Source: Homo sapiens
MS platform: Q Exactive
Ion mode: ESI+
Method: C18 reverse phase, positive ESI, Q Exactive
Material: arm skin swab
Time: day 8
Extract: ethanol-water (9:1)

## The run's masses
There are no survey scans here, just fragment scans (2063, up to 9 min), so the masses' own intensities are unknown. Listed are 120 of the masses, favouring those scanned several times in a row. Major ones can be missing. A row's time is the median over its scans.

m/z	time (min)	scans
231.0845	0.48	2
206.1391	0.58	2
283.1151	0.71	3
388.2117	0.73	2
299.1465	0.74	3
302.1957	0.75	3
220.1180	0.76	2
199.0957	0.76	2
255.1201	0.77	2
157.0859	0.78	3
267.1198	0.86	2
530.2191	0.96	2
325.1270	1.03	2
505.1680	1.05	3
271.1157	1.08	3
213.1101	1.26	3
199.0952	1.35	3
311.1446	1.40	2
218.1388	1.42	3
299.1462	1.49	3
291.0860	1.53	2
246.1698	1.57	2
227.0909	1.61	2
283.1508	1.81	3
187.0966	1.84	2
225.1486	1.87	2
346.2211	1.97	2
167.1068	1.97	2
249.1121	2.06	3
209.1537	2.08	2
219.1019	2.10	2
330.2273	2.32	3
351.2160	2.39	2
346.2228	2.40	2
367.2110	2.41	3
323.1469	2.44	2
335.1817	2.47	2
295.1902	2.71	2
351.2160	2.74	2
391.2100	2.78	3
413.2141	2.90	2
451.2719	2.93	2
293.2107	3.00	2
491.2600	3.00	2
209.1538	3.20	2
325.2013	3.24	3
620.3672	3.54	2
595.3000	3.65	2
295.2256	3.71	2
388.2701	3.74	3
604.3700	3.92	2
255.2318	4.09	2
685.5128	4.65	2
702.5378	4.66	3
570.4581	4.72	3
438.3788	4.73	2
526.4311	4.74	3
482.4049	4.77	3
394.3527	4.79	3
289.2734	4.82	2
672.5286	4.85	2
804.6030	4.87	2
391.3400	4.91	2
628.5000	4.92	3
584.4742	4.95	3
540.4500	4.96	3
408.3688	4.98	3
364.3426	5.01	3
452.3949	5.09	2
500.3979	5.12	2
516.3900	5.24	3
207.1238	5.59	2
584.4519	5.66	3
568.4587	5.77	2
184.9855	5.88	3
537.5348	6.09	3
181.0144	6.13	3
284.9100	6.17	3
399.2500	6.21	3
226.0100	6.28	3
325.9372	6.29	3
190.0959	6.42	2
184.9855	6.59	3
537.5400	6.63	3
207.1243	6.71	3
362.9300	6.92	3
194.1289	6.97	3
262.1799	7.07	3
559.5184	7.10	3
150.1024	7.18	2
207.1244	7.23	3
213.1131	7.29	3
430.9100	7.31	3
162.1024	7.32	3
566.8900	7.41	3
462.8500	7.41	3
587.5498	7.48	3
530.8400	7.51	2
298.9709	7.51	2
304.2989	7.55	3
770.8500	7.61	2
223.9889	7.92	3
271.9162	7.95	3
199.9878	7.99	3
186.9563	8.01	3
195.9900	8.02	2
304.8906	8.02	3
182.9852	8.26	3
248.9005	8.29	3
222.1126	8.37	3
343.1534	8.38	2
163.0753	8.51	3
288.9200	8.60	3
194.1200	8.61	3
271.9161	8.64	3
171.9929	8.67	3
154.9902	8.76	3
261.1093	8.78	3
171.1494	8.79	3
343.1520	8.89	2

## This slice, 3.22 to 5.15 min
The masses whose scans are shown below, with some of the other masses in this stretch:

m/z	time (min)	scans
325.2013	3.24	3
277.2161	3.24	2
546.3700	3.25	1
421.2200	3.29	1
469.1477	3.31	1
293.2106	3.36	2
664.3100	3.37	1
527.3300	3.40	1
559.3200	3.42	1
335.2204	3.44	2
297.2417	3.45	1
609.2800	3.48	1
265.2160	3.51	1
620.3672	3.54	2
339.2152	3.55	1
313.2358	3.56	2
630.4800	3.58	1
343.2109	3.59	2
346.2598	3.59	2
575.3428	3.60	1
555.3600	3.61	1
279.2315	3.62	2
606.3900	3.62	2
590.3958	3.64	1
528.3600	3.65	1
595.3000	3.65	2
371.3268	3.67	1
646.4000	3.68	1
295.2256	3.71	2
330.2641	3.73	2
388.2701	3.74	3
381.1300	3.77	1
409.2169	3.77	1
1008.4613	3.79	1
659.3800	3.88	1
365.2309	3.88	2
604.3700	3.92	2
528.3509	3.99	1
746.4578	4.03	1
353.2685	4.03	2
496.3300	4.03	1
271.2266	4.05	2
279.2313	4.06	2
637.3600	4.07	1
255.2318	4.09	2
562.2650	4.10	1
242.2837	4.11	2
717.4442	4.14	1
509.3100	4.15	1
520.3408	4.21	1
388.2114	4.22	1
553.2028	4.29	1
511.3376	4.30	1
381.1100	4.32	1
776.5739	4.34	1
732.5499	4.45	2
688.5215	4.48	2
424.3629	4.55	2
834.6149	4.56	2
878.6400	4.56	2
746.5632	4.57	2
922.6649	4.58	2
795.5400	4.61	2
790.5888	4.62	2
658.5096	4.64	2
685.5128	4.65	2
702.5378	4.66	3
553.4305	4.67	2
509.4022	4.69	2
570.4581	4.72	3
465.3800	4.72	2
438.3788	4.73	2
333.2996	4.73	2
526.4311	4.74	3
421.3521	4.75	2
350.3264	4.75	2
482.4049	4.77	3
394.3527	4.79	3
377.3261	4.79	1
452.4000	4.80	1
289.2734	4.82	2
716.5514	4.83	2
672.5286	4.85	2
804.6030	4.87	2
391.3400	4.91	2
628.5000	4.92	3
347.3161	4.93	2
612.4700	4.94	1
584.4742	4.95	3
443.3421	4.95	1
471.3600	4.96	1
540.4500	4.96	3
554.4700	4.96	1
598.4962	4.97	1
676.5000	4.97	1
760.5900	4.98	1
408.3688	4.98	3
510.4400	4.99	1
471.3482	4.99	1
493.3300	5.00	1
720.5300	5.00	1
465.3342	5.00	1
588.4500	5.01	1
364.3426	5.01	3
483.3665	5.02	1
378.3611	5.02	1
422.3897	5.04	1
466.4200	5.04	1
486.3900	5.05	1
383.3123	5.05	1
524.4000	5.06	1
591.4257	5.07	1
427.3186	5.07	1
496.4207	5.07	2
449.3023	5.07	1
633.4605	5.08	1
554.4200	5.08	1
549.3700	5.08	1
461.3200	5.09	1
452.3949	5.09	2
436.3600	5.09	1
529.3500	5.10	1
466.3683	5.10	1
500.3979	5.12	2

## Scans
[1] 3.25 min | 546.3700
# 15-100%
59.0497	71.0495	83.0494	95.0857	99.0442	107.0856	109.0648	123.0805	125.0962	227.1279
Candidate ion formulas, none certain: C32H53NO4P+ 0.19. Low-mass fragments fit 107.0856 C8H11+, 95.0857 C7H11+, 59.0497 C3H7O+.

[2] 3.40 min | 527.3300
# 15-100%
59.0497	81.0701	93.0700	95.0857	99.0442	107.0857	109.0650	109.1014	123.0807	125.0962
Candidate ion formulas, none certain: C31H47N2O3S+ 0.09. Low-mass fragments fit 109.1014 C8H13+, 107.0857 C8H11+, 95.0857 C7H11+, 93.0700 C7H9+, 59.0497 C3H7O+.

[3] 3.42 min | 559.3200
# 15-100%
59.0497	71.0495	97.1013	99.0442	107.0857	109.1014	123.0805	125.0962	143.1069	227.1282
Candidate ion formulas, none certain: C39H43O3+ 0.26. Low-mass fragments fit 109.1014 C8H13+, 107.0857 C8H11+, 97.1013 C7H13+, 59.0497 C3H7O+.

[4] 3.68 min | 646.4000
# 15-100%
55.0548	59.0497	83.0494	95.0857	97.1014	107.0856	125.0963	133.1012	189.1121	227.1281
Low-mass fragments fit 107.0856 C8H11+, 97.1014 C7H13+, 95.0857 C7H11+, 59.0497 C3H7O+, 55.0548 C4H7+.

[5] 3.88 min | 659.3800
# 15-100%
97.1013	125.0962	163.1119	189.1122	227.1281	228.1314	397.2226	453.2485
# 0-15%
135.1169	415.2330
Best ion formula, uncertain: C33H56NO12+. What was isolated is the M+1 isotope of that ion.

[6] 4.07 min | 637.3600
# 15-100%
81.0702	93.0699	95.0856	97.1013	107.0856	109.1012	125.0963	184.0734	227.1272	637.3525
Candidate ion formulas, none certain: C34H53O11+ 0.14. Low-mass fragments fit 109.1012 C8H13+, 107.0856 C8H11+, 97.1013 C7H13+, 95.0856 C7H11+, 81.0702 C6H9+.

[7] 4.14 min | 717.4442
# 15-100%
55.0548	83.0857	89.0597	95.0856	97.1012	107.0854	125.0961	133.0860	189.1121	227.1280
Candidate ion formulas, none certain: C37H65O13+ 0.13. Low-mass fragments fit 107.0854 C8H11+, 97.1012 C7H13+, 95.0856 C7H11+, 89.0597 C4H9O2+, 83.0857 C6H11+. Often a marker: 89.0597 (polyethylene glycol unit); isomers are possible.

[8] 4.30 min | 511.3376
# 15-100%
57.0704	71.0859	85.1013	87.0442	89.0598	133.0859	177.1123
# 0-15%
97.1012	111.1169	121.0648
Candidate ion formulas, none certain: C27H47N2O7+ 0.23; C25H52O8P+ 0.15. Low-mass fragments fit 89.0598 C4H9O2+, 87.0442 C4H7O2+, 85.1013 C6H13+, 71.0859 C5H11+, 57.0704 C4H9+. Often a marker: 89.0598 (polyethylene glycol unit); isomers are possible.

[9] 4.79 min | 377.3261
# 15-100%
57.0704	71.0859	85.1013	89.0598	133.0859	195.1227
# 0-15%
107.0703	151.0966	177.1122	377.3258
Assigned product ions: 195.1227 C8H19O5+, 151.0966 C6H15O4+, 107.0703 C4H11O3+, 85.1013 C6H13+, 71.0859 C5H11+, 57.0704 C4H9+. [M+H]+ of C21H44O5; a weak lead is 2-[2-[2-(2-tridecoxyethoxy)ethoxy]ethoxy]ethanol, CCCCCCCCCCCCCOCCOCCOCCOCCO or something close to it. Class: Organooxygen compounds.

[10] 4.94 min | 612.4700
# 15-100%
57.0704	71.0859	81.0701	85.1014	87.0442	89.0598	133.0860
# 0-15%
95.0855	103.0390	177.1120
Fragments: 133.0860 C6H13O3+, 89.0598 C4H9O2+, 87.0442 C4H7O2+, 71.0859 C5H11+. Ion C31H66NO10+, likely [M+NH4]+ of C31H62O10; structure open.
Structure candidates for C31H62O10 [M+NH4]+, most likely first: CCCCCCCCCCCCCOCCOCCOCCOCCOCCOCCOCCOCCC(=O)OC 0.42; CCCCCCCCCCCCCOCCOCCOCCOCCOCCOCCOCCOCCOC(C)=O 0.04; CCCCCCCCCCCCOCCOCCOCCOCCOCCOCCOCCOCCC(=O)OCC 0.03; other 0.51

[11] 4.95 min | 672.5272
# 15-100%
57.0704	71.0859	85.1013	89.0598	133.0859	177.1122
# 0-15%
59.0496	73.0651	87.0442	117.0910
Assigned ions: 133.0859 C6H13O3+, 89.0598 C4H9O2+, 71.0859 C5H11+. [M+NH4]+ of C34H70O11; a weak lead is CCCCCCCCCCCCCCOCCOCCOCCOCCOCCOCCOCCOCCOCCOCCO or something close to it. Class: Organooxygen compounds.

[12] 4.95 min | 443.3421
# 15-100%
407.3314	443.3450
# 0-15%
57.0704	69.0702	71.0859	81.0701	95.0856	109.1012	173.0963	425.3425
Low-mass fragments fit 109.1012 C8H13+, 95.0856 C7H11+, 81.0701 C6H9+, 71.0859 C5H11+, 57.0704 C4H9+.

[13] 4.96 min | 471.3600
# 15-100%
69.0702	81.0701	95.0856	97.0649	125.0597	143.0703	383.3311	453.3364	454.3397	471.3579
Low-mass fragments fit 95.0856 C7H11+, 81.0701 C6H9+, 69.0702 C5H9+.

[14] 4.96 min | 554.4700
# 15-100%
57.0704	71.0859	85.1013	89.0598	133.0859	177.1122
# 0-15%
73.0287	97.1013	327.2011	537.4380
Low-mass fragments fit 89.0598 C4H9O2+, 85.1013 C6H13+, 73.0287 C3H5O2+, 71.0859 C5H11+, 57.0704 C4H9+. Often a marker: 89.0598 (polyethylene glycol unit); isomers are possible.

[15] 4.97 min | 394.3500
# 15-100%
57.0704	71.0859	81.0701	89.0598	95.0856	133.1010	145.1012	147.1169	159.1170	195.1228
Comes out with scan 9, and together they fit one molecule, C21H44O5, as [M+H]+ there and [M+NH4]+ here. That would make the ion C21H48NO5+.
Structure candidates for C21H44O5 [M+NH4]+, most likely first: 2-[2-[2-(2-tridecoxyethoxy)ethoxy]ethoxy]ethanol, CCCCCCCCCCCCCOCCOCCOCCOCCO 0.24; other 0.76

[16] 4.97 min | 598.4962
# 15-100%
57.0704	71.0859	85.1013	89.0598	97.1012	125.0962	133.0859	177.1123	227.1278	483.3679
Low-mass fragments fit 97.1012 C7H13+, 89.0598 C4H9O2+, 85.1013 C6H13+, 71.0859 C5H11+, 57.0704 C4H9+. Often a marker: 89.0598 (polyethylene glycol unit); isomers are possible.

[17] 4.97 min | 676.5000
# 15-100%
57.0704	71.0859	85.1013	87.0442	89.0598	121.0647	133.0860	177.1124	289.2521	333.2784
Fragment formulas: 71.0859 C5H11+, 57.0704 C4H9+. [M+NH4]+ of C36H66O10; a weak lead is CCCCCCCCCCCCc1ccc(OCCOCCOCCOCCOCCOCCOCCOCCOCCO)cc1 or something close to it. Class: Phenol ethers.
Structure candidates for C36H66O10 [M+NH4]+, most likely first: CCCCCCCCCCCCc1ccc(OCCOCCOCCOCCOCCOCCOCCOCCOCCO)cc1 0.31; other 0.69

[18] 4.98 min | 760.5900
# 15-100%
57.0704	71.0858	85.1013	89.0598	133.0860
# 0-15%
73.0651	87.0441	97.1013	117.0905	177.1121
Best ion formula, uncertain: C42H83NO8P+. Another ion of the same compound would help confirm this.

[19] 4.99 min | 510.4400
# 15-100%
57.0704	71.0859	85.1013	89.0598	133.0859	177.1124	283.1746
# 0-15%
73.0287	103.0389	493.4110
[M+NH4]+ of C27H56O7; a weak lead is CCCCCCCCCCCCCCCOCCOCCOCCOCCOCCOCCO or something close to it. Class: Organooxygen compounds. This scan alone may not settle the call.
Structure candidates for C27H56O7 [M+NH4]+, most likely first: CCCCCCCCCCCCCCCOCCOCCOCCOCCOCCOCCO 0.29; CCCCCCCCCCCCOCCOCCOCCOCCOCCOCCOC(C)C 0.04; other 0.67

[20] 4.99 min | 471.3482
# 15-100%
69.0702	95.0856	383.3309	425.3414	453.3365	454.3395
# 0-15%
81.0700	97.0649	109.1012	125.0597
Ion C30H47O4+, likely [M+H]+ of C30H46O4; structure open. Class: Prenol lipids. This scan alone may not settle the call.

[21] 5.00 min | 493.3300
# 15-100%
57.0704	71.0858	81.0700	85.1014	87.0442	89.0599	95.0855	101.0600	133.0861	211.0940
Comes out with scan 20, and together they fit one molecule, C30H46O4, as [M+H]+ there and [M+Na]+ here. Going by this scan only: Low-mass fragments fit 95.0855 C7H11+, 89.0599 C4H9O2+, 87.0442 C4H7O2+, 71.0858 C5H11+, 57.0704 C4H9+. Often a marker: 89.0599 (polyethylene glycol unit); isomers are possible.

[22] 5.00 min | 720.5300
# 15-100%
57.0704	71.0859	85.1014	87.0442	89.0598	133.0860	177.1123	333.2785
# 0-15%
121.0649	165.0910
Best ion formula, uncertain: C38H74NO11+. Another ion of the same compound would help confirm this.

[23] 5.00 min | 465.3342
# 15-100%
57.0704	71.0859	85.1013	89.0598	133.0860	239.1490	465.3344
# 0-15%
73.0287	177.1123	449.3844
Best ion formula, uncertain: C29H46NaO3+. Another ion of the same compound would help confirm this.

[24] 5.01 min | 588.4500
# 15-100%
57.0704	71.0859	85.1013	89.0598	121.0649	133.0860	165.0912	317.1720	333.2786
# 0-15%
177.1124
Peaks explained: 165.0912 C10H13O2+, 121.0649 C8H9O+, 71.0859 C5H11+, 57.0704 C4H9+. [M+NH4]+ of C32H58O8; a weak lead is CCCCCCCCCCCCc1ccc(OCCOCCOCCOCCOCCOCCOCCO)cc1 or something close to it.
Structure candidates for C32H58O8 [M+NH4]+, most likely first: CCCCCCCCCCCCc1ccc(OCCOCCOCCOCCOCCOCCOCCO)cc1 0.09; CCCCCCCCCCC(C)c1ccc(OCCOCCOCCOCCOCCOCCOCCO)cc1 (in silico) 0.03; other 0.88

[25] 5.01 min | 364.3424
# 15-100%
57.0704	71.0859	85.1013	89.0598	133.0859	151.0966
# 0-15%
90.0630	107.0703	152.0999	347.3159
Fragment formulas: 151.0966 C6H15O4+, 71.0859 C5H11+, 57.0704 C4H9+. [M+NH4]+ of C20H42O4; a weak lead is 2-[2-(2-tetradecoxyethoxy)ethoxy]ethanol, CCCCCCCCCCCCCCOCCOCCOCCO or something close to it. Class: Organooxygen compounds.

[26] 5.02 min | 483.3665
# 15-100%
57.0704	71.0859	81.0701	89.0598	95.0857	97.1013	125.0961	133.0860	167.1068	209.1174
Candidate ion formulas, none certain: C28H51O6+ 0.47. Low-mass fragments fit 95.0857 C7H11+, 89.0598 C4H9O2+, 81.0701 C6H9+, 71.0859 C5H11+, 57.0704 C4H9+. Often a marker: 89.0598 (polyethylene glycol unit); isomers are possible.

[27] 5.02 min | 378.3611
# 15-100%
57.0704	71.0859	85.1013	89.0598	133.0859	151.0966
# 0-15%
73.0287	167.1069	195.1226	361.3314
Low-mass fragments fit 89.0598 C4H9O2+, 85.1013 C6H13+, 73.0287 C3H5O2+, 71.0859 C5H11+, 57.0704 C4H9+. Often a marker: 89.0598 (polyethylene glycol unit); isomers are possible.

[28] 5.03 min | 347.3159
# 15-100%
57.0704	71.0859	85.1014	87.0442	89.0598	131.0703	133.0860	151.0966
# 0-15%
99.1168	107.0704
Appears at about the same time as scan 25, and the two masses fit one molecule, C20H42O4, as [M+NH4]+ there and [M+H]+ here. Assigned product ions: 71.0859 C5H11+, 57.0704 C4H9+. [M+H]+ of C20H42O4; a weak lead is 2-[2-(2-tetradecoxyethoxy)ethoxy]ethanol, CCCCCCCCCCCCCCOCCOCCOCCO or something close to it. Class: Organooxygen compounds.

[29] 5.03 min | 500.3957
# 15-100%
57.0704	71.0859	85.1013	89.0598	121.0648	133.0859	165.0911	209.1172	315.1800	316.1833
Assigned product ions: 315.1800 C16H27O6+, 165.0911 C10H13O2+, 121.0648 C8H9O+, 85.1013 C6H13+, 71.0859 C5H11+, 57.0704 C4H9+. [M+NH4]+ of C28H50O6; a weak lead is CCCCCCCCCCCCc1ccc(OCCOCCOCCOCCOCCO)cc1 or something close to it. Class: Benzene and substituted derivatives.
Structure candidates for C28H50O6 [M+NH4]+, most likely first: CCCCCCCCCCCCc1ccc(OCCOCCOCCOCCOCCO)cc1 0.17; CCCCCCCCCC(C)(C)c1ccc(OCCOCCOCCOCCOCCO)cc1 (in silico) 0.05; other 0.78

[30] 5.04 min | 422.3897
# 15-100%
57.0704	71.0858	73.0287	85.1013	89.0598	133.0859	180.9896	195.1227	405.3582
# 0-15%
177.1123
Low-mass fragments fit 89.0598 C4H9O2+, 85.1013 C6H13+, 73.0287 C3H5O2+, 71.0858 C5H11+, 57.0704 C4H9+. Often a marker: 89.0598 (polyethylene glycol unit); isomers are possible.

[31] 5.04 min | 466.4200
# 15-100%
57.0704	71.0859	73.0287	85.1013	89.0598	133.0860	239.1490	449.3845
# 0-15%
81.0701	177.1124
Low-mass fragments fit 89.0598 C4H9O2+, 85.1013 C6H13+, 73.0287 C3H5O2+, 71.0859 C5H11+, 57.0704 C4H9+. Often a marker: 89.0598 (polyethylene glycol unit); isomers are possible.

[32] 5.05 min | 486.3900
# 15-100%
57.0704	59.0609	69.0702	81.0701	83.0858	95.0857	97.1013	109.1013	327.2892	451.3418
Candidate ion formulas, none certain: C26H52N3O5+ 0.33. Low-mass fragments fit 97.1013 C7H13+, 95.0857 C7H11+, 83.0858 C6H11+, 81.0701 C6H9+, 59.0609 C2H7N2+.

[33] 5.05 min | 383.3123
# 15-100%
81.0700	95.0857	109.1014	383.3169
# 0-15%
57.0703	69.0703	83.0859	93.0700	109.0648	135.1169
Peaks explained: 109.1014 C8H13+, 109.0648 C7H9O+, 95.0857 C7H11+, 81.0700 C6H9+. Ion C23H43O4+, likely [M+H]+ of C23H42O4; structure open.

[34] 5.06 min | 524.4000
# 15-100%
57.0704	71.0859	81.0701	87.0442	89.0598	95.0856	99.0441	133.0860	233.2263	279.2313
Low-mass fragments fit 95.0856 C7H11+, 89.0598 C4H9O2+, 87.0442 C4H7O2+, 71.0859 C5H11+, 57.0704 C4H9+. Often a marker: 89.0598 (polyethylene glycol unit); isomers are possible.

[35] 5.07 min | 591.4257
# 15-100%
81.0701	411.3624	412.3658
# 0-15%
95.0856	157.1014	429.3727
Assigned ions: 411.3624 C29H47O+, 81.0701 C6H9+. [M+H]+ of C35H58O7; a weak lead is CCC(CCC(C)C1CCC2C3C(=O)C=C4CC(OC5OC(CO)C(O)C(O)C5O)CCC4(C)C3CCC12C)C(C)C or something close to it. Class: Steroids and steroid derivatives.

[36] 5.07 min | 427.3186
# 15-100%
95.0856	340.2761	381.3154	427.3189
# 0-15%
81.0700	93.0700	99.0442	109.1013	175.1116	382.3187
Ion C28H43O3+, likely [M+H]+ of C28H42O3; structure open. This scan alone may not settle the call.
Structure candidates for C28H42O3 [M+H]+, most likely first: CC1(C)CCCC2(C)C1CCC1(C)C3CCC4(C)CCC(C(=O)O)CC4C3=CC(=O)C12 0.25; other 0.75

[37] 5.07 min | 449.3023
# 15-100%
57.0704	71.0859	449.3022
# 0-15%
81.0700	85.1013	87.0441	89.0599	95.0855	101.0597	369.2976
Appears at about the same time as scan 36, and together they fit one molecule, C28H42O3, as [M+H]+ there and [M+Na]+ here. The ion is then C28H42NaO3+.

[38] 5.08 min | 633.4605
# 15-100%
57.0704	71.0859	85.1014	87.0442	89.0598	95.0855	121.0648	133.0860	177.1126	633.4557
Candidate ion formulas, none certain: C34H65O10+ 0.20. Low-mass fragments fit 89.0598 C4H9O2+, 87.0442 C4H7O2+, 85.1014 C6H13+, 71.0859 C5H11+, 57.0704 C4H9+. Often a marker: 89.0598 (polyethylene glycol unit); isomers are possible.

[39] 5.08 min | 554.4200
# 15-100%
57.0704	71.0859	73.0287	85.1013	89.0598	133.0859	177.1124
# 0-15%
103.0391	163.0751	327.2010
Low-mass fragments fit 89.0598 C4H9O2+, 85.1013 C6H13+, 73.0287 C3H5O2+, 71.0859 C5H11+, 57.0704 C4H9+. Often a marker: 89.0598 (polyethylene glycol unit); isomers are possible.

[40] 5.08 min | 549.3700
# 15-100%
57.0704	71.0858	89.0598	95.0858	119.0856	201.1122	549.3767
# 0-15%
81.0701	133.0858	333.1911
Low-mass fragments fit 119.0856 C9H11+, 95.0858 C7H11+, 89.0598 C4H9O2+, 71.0858 C5H11+, 57.0704 C4H9+. Often a marker: 89.0598 (polyethylene glycol unit); isomers are possible.

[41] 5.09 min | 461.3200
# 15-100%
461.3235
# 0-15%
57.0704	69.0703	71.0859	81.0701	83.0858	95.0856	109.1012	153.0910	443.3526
Low-mass fragments fit 109.1012 C8H13+, 95.0856 C7H11+, 81.0701 C6H9+, 69.0703 C5H9+, 57.0704 C4H9+.

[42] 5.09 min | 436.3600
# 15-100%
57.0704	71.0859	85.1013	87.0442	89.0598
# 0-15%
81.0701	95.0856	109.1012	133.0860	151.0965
Best ion formula, uncertain: C23H50NO6+. This scan alone may not settle the call.
Structure candidates for C23H46O6 [M+NH4]+, most likely first: 2-[2-[2-(2-tridecoxyethoxy)ethoxy]ethoxy]ethyl acetate, CCCCCCCCCCCCCOCCOCCOCCOCCOC(C)=O 0.26; other 0.74

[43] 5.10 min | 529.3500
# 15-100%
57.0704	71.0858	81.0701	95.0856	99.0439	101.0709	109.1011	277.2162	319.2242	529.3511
Best ion formula, uncertain: C30H50NaO6+. This scan alone may not settle the call.

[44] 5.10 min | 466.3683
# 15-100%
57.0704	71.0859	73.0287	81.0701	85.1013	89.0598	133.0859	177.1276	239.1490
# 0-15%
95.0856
Low-mass fragments fit 89.0598 C4H9O2+, 81.0701 C6H9+, 73.0287 C3H5O2+, 71.0859 C5H11+, 57.0704 C4H9+. Often a marker: 89.0598 (polyethylene glycol unit); isomers are possible.

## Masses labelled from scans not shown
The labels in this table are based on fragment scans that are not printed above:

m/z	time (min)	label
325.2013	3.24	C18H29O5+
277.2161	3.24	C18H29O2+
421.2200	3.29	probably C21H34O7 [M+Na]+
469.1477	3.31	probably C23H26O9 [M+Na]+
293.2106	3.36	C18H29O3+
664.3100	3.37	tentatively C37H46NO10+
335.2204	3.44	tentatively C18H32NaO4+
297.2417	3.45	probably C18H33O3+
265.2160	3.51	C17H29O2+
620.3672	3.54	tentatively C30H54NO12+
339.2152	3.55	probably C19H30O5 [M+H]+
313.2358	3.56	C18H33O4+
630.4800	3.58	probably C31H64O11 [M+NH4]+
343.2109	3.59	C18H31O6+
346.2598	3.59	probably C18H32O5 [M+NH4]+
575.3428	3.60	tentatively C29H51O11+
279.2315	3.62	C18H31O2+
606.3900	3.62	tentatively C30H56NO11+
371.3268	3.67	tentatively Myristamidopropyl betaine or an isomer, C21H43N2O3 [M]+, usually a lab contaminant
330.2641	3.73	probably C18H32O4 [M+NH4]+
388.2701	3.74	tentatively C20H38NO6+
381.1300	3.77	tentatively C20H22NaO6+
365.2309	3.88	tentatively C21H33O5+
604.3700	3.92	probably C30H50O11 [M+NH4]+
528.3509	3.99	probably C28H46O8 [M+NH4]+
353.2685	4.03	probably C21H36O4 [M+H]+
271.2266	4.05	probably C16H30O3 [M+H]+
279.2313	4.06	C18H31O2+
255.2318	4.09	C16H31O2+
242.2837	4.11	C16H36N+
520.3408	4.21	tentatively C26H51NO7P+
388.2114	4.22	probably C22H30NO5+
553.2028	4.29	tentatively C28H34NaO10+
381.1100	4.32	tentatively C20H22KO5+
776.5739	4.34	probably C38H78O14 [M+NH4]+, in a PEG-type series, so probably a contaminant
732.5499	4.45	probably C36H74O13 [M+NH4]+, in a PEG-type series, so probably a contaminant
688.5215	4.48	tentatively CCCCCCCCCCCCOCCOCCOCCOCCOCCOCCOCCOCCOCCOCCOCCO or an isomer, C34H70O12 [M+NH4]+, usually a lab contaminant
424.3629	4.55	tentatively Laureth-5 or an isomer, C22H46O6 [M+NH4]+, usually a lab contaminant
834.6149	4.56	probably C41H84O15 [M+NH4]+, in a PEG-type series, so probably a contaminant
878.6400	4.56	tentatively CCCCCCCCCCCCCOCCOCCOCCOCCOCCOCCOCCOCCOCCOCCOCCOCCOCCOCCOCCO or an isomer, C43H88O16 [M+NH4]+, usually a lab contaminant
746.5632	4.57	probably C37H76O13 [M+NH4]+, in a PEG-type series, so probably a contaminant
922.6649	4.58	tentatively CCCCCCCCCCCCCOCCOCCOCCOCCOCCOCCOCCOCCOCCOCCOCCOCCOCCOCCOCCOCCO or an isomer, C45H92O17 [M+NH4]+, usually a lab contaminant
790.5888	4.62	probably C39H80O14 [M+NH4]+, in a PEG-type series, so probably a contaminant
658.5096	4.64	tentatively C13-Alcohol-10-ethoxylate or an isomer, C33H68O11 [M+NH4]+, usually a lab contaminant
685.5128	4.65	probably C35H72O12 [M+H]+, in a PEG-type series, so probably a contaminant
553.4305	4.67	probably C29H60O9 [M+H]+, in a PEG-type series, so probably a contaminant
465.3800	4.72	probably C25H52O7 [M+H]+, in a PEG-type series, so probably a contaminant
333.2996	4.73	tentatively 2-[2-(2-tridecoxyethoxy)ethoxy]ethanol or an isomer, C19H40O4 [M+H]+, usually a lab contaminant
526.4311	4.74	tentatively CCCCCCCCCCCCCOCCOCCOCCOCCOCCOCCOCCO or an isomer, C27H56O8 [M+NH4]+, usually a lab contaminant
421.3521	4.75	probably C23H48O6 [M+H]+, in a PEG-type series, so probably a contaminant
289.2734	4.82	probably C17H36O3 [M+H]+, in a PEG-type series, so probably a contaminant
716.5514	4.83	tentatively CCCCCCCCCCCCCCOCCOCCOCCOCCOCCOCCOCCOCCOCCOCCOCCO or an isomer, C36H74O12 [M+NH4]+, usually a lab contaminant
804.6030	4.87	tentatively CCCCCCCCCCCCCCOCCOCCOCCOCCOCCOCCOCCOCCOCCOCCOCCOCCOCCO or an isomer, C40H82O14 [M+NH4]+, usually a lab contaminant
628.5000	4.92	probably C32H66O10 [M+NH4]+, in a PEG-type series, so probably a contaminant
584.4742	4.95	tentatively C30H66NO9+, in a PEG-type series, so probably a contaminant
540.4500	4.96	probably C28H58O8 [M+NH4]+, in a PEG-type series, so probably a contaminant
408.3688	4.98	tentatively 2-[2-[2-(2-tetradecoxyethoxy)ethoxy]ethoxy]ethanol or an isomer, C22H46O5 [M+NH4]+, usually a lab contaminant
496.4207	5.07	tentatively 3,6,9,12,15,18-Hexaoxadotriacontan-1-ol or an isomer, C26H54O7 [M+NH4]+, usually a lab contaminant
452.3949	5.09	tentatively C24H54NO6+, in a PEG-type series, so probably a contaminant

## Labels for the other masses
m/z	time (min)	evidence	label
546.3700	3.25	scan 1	no label
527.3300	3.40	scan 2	no label
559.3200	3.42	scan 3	no label
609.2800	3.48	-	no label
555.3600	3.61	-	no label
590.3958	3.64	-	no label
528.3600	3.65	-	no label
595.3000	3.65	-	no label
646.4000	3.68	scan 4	no label
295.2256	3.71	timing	probably [M+H-H2O]+ of the molecule that gives 330.2641 (C18H32O4)
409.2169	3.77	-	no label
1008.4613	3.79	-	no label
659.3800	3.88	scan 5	perhaps an isotope peak of C33H56NO12+
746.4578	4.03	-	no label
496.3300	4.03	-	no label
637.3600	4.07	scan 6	no label
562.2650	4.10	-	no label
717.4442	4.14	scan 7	no label
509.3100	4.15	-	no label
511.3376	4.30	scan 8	no label
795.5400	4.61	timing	probably [M+Na]+ of the molecule that gives 790.5888 (C39H80O14), in a PEG-type series, so probably a contaminant
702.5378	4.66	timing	probably [M+NH4]+ of the molecule that gives 685.5128 (C35H72O12), in a PEG-type series, so probably a contaminant
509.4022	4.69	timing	probably [M+H]+ of the molecule that gives 526.4311 (tentatively CCCCCCCCCCCCCOCCOCCOCCOCCOCCOCCOCCO or an isomer), usually a lab contaminant
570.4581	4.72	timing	probably [M+NH4]+ of the molecule that gives 553.4305 (C29H60O9), in a PEG-type series, so probably a contaminant
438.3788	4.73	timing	probably [M+NH4]+ of the molecule that gives 421.3521 (C23H48O6), in a PEG-type series, so probably a contaminant
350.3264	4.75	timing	probably [M+NH4]+ of the molecule that gives 333.2996 (tentatively 2-[2-(2-tridecoxyethoxy)ethoxy]ethanol or an isomer), usually a lab contaminant
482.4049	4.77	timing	probably [M+NH4]+ of the molecule that gives 465.3800 (C25H52O7), in a PEG-type series, so probably a contaminant
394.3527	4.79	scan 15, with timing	probably [M+NH4]+ of the molecule that gives 377.3261 (C21H44O5), usually a lab contaminant
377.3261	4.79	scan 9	tentatively 2-[2-[2-(2-tridecoxyethoxy)ethoxy]ethoxy]ethanol or an isomer, C21H44O5 [M+H]+, usually a lab contaminant
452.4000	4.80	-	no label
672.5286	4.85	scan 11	tentatively CCCCCCCCCCCCCCOCCOCCOCCOCCOCCOCCOCCOCCOCCOCCO or an isomer, C34H70O11 [M+NH4]+, usually a lab contaminant
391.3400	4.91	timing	probably [M+H]+ of the molecule that gives 408.3688 (C22H46O5), usually a lab contaminant
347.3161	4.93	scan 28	tentatively 2-[2-(2-tetradecoxyethoxy)ethoxy]ethanol or an isomer, C20H42O4 [M+H]+, usually a lab contaminant
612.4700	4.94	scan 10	probably C31H62O10 [M+NH4]+
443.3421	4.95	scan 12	no label
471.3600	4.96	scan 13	no label
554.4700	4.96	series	likely a PEG-type polymer or detergent, in a series 44.026 Da apart in neutral mass
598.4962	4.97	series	likely a PEG-type polymer or detergent, in a series 44.026 Da apart in neutral mass
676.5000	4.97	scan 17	tentatively CCCCCCCCCCCCc1ccc(OCCOCCOCCOCCOCCOCCOCCOCCOCCO)cc1 or an isomer, C36H66O10 [M+NH4]+, usually a lab contaminant
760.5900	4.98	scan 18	tentatively C42H83NO8P+
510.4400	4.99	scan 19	tentatively CCCCCCCCCCCCCCCOCCOCCOCCOCCOCCOCCO or an isomer, C27H56O7 [M+NH4]+, usually a lab contaminant
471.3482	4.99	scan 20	probably C30H46O4 [M+H]+
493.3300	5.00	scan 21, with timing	probably [M+Na]+ of the molecule that gives 471.3482 (C30H46O4)
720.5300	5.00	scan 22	tentatively C38H74NO11+, in a PEG-type series, so probably a contaminant
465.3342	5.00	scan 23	tentatively C29H46NaO3+
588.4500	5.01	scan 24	tentatively CCCCCCCCCCCCc1ccc(OCCOCCOCCOCCOCCOCCOCCO)cc1 or an isomer, C32H58O8 [M+NH4]+, usually a lab contaminant
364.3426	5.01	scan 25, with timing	probably [M+NH4]+ of the molecule that gives 347.3161 (tentatively 2-[2-(2-tetradecoxyethoxy)ethoxy]ethanol or an isomer), usually a lab contaminant
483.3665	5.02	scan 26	no label
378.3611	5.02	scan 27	no label
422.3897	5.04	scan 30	no label
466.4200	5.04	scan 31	no label
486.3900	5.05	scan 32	no label
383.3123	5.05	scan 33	probably C23H42O4 [M+H]+
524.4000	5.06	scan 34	no label
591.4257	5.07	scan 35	tentatively CCC(CCC(C)C1CCC2C3C(=O)C=C4CC(OC5OC(CO)C(O)C(O)C5O)CCC4(C)C3CCC12C)C(C)C or an isomer, C35H58O7 [M+H]+
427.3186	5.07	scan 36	probably C28H42O3 [M+H]+
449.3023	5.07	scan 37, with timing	probably [M+Na]+ of the molecule that gives 427.3186 (C28H42O3)
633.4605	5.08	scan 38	no label
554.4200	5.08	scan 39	no label
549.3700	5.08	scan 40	no label
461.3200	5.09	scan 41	no label
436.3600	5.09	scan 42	tentatively C23H50NO6+
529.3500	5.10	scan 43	tentatively C30H50NaO6+
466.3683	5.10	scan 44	no label
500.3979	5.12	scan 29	tentatively CCCCCCCCCCCCc1ccc(OCCOCCOCCOCCOCCO)cc1 or an isomer, C28H50O6 [M+NH4]+, usually a lab contaminant

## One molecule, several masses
- At 3.73 min, 2 masses probably come from one molecule, C18H32O4: 330.2641 [M+NH4]+ and 295.2256 [M+H-H2O]+.
- At 4.62 min, 2 masses probably come from one molecule, C39H80O14, in a PEG-type series, so probably a contaminant: 790.5888 [M+NH4]+ and 795.5400 [M+Na]+.
- At 4.65 min, 2 masses probably come from one molecule, C35H72O12, in a PEG-type series, so probably a contaminant: 685.5128 [M+H]+ and 702.5378 [M+NH4]+.
- At 4.67 min, 2 masses probably come from one molecule, C29H60O9, in a PEG-type series, so probably a contaminant: 553.4305 [M+H]+ and 570.4581 [M+NH4]+.
- At 4.72 min, 2 masses probably come from one molecule, C25H52O7, in a PEG-type series, so probably a contaminant: 465.3800 [M+H]+ and 482.4049 [M+NH4]+.
- At 4.73 min, 2 masses probably come from one molecule, tentatively 2-[2-(2-tridecoxyethoxy)ethoxy]ethanol or an isomer (C19H40O4), usually a lab contaminant: 333.2996 [M+H]+ and 350.3264 [M+NH4]+.
- At 4.74 min, 2 masses probably come from one molecule, tentatively CCCCCCCCCCCCCOCCOCCOCCOCCOCCOCCOCCO or an isomer (C27H56O8), usually a lab contaminant: 526.4311 [M+NH4]+ and 509.4022 [M+H]+.
- At 4.75 min, 2 masses probably come from one molecule, C23H48O6, in a PEG-type series, so probably a contaminant: 421.3521 [M+H]+ and 438.3788 [M+NH4]+.
- At 4.79 min, 2 masses probably come from one molecule, tentatively 2-[2-[2-(2-tridecoxyethoxy)ethoxy]ethoxy]ethanol or an isomer (C21H44O5), usually a lab contaminant: 377.3261 [M+H]+ and 394.3527 [M+NH4]+.
- At 4.93 min, 2 masses probably come from one molecule, tentatively 2-[2-(2-tetradecoxyethoxy)ethoxy]ethanol or an isomer (C20H42O4), usually a lab contaminant: 347.3161 [M+H]+ and 364.3426 [M+NH4]+.
- At 4.98 min, 2 masses probably come from one molecule, tentatively 2-[2-[2-(2-tetradecoxyethoxy)ethoxy]ethoxy]ethanol or an isomer (C22H46O5), usually a lab contaminant: 408.3688 [M+NH4]+ and 391.3400 [M+H]+.
- At 4.99 min, 2 masses probably come from one molecule, C30H46O4: 471.3482 [M+H]+ and 493.3300 [M+Na]+.
- At 5.07 min, 2 masses probably come from one molecule, C28H42O3: 427.3186 [M+H]+ and 449.3023 [M+Na]+.